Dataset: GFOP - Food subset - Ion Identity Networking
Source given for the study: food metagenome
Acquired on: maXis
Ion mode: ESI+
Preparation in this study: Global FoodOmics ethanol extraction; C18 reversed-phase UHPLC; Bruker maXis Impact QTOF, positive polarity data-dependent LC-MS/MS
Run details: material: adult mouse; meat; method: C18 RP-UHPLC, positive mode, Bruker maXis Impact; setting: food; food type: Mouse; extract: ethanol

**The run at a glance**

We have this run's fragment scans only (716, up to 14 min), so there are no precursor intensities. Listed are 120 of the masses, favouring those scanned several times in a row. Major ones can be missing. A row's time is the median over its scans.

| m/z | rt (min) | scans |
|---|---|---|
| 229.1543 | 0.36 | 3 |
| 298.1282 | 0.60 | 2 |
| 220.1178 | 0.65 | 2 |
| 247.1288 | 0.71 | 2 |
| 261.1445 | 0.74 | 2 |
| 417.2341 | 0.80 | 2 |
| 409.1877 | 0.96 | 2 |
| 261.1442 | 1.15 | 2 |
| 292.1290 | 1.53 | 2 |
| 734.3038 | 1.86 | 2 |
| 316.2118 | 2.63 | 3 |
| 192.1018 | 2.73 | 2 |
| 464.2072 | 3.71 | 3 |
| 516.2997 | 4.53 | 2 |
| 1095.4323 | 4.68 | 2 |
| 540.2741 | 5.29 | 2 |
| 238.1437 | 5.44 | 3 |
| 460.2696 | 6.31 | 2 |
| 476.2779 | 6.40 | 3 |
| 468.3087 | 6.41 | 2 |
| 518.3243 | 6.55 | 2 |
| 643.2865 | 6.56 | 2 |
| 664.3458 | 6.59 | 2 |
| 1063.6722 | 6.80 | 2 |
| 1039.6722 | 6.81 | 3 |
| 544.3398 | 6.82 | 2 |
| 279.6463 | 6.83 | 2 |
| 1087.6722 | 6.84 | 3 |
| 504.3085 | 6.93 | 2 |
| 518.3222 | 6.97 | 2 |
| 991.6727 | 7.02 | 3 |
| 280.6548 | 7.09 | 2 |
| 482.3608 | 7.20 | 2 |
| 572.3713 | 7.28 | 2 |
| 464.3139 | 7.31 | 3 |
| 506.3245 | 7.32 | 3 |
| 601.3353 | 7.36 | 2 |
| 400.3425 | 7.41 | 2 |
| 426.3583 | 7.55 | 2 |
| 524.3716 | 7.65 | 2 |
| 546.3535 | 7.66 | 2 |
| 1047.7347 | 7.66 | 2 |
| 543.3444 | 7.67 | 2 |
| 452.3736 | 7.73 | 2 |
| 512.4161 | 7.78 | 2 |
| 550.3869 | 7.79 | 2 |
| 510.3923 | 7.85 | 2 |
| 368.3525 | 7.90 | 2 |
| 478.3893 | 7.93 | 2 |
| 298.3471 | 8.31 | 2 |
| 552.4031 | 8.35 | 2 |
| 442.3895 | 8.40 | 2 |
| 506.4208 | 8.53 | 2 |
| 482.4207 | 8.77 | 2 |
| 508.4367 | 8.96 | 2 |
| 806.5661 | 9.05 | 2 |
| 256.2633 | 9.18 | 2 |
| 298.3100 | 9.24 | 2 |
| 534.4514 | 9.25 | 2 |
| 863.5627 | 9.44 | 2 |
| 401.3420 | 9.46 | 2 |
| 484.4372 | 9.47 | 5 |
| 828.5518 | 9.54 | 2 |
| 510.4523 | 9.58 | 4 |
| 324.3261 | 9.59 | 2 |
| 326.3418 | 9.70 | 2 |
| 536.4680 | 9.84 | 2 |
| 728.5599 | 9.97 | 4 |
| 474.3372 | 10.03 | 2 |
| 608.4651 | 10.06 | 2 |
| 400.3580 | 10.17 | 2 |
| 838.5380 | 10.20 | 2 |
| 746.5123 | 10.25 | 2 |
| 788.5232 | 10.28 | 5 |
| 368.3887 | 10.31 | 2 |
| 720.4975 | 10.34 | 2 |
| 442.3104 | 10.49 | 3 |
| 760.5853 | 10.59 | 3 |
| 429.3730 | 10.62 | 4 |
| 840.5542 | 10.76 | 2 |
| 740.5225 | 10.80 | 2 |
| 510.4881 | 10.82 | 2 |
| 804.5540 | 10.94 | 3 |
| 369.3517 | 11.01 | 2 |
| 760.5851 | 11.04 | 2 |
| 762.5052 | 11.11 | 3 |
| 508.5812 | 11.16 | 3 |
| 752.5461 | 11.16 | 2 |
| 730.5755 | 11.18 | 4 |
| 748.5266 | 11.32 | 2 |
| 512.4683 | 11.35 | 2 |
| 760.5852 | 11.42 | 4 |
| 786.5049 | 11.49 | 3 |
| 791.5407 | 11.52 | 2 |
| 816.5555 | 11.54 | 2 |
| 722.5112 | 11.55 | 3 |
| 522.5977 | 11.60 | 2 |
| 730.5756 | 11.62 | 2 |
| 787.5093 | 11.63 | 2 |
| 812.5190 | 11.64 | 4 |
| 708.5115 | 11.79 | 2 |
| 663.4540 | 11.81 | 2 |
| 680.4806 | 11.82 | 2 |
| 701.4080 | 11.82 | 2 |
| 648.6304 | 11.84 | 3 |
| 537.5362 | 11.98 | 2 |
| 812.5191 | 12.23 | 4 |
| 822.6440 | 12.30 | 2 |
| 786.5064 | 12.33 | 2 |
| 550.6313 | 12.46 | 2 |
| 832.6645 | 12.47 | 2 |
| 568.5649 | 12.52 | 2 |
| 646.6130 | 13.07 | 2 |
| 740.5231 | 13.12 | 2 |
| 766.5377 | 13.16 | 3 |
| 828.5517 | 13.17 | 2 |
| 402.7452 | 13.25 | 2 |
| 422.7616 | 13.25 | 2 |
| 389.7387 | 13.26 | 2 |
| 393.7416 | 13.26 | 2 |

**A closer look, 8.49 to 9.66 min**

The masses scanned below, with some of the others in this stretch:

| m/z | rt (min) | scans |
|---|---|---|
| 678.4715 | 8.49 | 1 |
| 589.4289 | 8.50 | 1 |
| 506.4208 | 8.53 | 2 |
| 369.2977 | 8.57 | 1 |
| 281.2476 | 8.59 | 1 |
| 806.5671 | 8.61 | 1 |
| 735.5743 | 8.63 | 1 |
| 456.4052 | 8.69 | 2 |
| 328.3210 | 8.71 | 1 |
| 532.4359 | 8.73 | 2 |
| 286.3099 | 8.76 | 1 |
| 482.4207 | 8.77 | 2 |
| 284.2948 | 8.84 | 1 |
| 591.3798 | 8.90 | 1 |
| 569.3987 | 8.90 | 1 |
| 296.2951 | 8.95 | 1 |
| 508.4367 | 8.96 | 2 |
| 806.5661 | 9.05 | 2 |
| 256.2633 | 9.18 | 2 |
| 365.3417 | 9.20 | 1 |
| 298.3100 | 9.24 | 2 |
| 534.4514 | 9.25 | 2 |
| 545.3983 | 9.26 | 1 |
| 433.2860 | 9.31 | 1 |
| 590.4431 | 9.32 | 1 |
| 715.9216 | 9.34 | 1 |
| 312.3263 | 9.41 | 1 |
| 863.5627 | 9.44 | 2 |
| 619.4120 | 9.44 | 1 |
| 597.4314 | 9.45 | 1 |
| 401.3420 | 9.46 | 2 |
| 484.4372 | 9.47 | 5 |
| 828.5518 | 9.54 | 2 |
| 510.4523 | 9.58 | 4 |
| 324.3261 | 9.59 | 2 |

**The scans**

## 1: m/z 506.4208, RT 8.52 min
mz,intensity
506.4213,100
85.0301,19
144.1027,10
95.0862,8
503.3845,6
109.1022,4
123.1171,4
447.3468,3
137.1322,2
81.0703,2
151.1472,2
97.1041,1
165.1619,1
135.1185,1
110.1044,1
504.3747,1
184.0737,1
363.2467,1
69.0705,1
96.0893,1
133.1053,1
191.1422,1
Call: Mass differences fit C3H9N to 447.3468. Ion formula C31H56NO4+; adduct and structure open. Likely class: Fatty Acyls.

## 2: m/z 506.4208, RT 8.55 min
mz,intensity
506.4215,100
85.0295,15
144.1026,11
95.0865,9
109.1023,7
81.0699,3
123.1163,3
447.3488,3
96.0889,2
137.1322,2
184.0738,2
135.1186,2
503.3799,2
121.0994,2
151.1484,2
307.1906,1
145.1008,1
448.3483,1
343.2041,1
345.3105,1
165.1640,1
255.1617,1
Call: [M+H]+ of CAR 24:3, C31H55NO4 (rule-based lipid annotation).

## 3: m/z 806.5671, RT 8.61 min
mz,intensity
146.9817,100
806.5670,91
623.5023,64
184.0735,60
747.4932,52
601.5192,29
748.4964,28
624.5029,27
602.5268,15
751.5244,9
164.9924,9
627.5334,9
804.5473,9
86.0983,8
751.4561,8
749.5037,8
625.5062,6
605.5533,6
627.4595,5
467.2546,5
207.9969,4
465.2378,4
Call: Mass differences fit C3H9N to 747.4932. Ion formula C46H81NO8P+; adduct and structure open. Likely class: Glycerophospholipids.

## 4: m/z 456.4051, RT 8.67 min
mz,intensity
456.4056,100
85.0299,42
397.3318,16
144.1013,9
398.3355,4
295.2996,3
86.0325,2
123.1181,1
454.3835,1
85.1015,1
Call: Level 3: CAR 20:0 | C27H53NO4 | [M+H]+.

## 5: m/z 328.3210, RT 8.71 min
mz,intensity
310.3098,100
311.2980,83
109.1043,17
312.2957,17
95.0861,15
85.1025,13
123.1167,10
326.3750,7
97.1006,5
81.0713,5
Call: Mass differences fit H2O to 310.3098. Ion formula probably C20H42NO2+. This spectrum alone may not be enough to confirm it.

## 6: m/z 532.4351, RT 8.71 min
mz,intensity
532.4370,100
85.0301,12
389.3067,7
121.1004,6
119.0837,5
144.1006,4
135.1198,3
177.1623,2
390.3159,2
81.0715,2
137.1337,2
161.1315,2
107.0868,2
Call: Ion formula probably C33H58NO4+.

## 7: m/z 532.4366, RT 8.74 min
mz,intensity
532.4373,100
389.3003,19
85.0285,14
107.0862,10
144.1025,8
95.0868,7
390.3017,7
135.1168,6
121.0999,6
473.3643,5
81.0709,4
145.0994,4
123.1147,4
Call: acylcarnitine; CAR 26:4; C33H57NO4; [M+H]+.

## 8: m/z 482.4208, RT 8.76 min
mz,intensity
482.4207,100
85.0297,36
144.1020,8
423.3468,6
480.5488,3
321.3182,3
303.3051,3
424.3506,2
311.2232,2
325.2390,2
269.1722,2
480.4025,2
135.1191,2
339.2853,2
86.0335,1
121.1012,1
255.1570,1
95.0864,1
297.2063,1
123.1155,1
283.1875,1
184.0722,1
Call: Level 3: CAR 22:1 | C29H55NO4 | [M+H]+.

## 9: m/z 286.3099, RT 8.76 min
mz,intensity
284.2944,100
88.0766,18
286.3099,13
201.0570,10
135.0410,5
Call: Ion formula C18H40NO+; adduct and structure open.

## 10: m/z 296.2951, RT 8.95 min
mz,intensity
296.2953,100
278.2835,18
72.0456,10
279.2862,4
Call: Ion formula C19H38NO+; adduct and structure open.

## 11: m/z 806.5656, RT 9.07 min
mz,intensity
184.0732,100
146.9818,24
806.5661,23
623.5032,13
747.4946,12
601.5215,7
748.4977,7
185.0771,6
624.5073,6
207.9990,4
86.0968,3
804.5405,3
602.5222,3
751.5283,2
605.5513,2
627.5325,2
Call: Mass differences fit C3H9N to 747.4946. C46H81NO8P+; most likely C46H80NO8P as [M+H]+. No structure assigned.

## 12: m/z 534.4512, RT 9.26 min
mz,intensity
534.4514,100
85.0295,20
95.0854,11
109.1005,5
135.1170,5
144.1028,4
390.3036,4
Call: Ion formula probably C33H60NO4+.

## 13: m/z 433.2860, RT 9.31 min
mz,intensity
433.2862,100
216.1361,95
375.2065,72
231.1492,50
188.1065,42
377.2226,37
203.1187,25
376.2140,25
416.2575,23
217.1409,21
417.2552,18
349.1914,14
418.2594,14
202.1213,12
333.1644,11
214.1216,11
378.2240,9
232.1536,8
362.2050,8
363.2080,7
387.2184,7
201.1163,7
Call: Mass differences fit C4H8 to 377.2226. Ion formula C28H37N2O2+; adduct and structure open. Likely class: Quinolines and derivatives.

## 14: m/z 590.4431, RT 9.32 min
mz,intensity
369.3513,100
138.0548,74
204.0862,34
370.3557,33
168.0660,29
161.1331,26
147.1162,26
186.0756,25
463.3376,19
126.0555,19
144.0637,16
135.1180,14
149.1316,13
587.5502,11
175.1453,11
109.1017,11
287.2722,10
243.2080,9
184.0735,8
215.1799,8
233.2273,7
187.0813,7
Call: Tentatively CC(=O)NC1C(OC2CCC3(C)C(=CCC4C3CCC3(C)C(C(C)CCCC(C)C)CCC43)C2)OC(CO)C(O)C1O (C35H59NO6, [M+H]+).
Ranked candidates for C35H59NO6 [M+H]+:
CC(=O)NC1C(OC2CCC3(C)C(=CCC4C3CCC3(C)C(C(C)CCCC(C)C)CCC43)C2)OC(CO)C(O)C1O 0.67
other 0.33

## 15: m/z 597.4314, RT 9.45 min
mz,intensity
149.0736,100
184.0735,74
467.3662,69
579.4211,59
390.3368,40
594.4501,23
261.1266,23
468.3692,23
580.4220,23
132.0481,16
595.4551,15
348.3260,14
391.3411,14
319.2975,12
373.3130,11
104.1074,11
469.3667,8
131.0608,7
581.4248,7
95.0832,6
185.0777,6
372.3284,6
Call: Mass differences fit H2O to 579.4211. Small ions: 131.0608 C8H7N2+, 104.1074 C5H14NO+.

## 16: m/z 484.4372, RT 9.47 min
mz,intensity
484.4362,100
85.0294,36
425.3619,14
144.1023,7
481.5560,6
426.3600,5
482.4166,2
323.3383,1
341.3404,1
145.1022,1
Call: Fragments are those of a acylcarnitine. Mass fits CAR 22:0, C29H57NO4, as [M+H]+.

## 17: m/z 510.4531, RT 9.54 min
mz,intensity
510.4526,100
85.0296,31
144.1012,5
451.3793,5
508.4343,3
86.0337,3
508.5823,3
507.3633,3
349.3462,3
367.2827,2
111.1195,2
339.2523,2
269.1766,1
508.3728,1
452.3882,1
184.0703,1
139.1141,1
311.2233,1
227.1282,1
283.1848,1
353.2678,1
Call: CAR 24:1, C31H59NO4, [M+H]+; acylcarnitine by its class-specific fragments.

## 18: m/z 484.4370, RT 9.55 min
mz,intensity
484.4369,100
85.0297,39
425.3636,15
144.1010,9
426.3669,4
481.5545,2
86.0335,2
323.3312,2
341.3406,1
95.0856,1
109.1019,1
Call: Level 3: CAR 22:0 | C29H57NO4 | [M+H]+.

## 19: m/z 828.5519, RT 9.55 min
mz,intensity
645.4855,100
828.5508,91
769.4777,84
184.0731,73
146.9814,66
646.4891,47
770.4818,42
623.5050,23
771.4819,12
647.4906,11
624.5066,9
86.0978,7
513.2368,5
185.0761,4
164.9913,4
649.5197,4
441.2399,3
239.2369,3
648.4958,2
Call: Ion formula C46H80NNaO8P+; adduct and structure open.

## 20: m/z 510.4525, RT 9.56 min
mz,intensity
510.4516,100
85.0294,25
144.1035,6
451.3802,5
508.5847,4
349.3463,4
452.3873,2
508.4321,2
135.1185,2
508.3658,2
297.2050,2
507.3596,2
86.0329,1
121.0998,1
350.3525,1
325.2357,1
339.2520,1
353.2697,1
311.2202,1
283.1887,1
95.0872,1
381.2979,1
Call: Lipid: CAR 24:1 (C31H59NO4, [M+H]+).

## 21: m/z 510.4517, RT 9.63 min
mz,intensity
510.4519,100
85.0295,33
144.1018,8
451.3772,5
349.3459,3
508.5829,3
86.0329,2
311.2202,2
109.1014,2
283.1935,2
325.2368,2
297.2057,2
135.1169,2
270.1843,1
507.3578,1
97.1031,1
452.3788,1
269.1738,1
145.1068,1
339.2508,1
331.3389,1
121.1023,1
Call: acylcarnitine; CAR 24:1; C31H59NO4; [M+H]+.

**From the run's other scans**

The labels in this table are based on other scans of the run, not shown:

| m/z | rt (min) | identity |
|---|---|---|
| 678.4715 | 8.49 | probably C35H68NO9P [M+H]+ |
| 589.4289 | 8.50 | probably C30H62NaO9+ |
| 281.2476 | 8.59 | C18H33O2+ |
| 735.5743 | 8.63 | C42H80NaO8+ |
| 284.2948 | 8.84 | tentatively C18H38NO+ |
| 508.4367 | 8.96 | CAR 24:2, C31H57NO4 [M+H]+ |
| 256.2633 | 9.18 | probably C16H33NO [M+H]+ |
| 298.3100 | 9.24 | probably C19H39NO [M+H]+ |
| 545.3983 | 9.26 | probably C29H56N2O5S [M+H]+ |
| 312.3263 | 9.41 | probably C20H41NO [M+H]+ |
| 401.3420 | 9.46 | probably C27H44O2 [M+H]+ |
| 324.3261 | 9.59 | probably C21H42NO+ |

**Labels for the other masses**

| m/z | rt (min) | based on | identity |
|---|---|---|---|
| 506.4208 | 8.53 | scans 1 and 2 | CAR 24:3, C31H55NO4 [M+H]+ |
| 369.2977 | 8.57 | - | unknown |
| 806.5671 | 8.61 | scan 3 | C46H81NO8P+ |
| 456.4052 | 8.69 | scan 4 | CAR 20:0, C27H53NO4 [M+H]+ |
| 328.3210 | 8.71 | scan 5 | tentatively C20H42NO2+ |
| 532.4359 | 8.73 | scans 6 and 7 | CAR 26:4, C33H57NO4 [M+H]+ |
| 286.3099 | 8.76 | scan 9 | probably C18H40NO+ |
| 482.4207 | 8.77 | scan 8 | CAR 22:1, C29H55NO4 [M+H]+ |
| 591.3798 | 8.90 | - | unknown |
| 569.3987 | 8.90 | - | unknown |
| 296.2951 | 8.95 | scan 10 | probably C19H38NO+ |
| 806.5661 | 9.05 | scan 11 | probably C46H80NO8P [M+H]+ |
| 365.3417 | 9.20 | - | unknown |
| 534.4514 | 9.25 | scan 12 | tentatively C33H60NO4+ |
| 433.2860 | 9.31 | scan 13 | C28H37N2O2+ |
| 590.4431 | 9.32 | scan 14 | tentatively CC(=O)NC1C(OC2CCC3(C)C(=CCC4C3CCC3(C)C(C(C)CCCC(C)C)CCC43)C2)OC(CO)C(O)C1O, C35H59NO6 [M+H]+ |
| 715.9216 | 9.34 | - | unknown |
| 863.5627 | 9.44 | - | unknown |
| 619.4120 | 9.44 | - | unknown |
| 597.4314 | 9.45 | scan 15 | unknown |
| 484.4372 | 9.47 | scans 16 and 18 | CAR 22:0, C29H57NO4 [M+H]+ |
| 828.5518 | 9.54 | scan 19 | C46H80NNaO8P+ |
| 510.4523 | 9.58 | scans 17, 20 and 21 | CAR 24:1, C31H59NO4 [M+H]+ |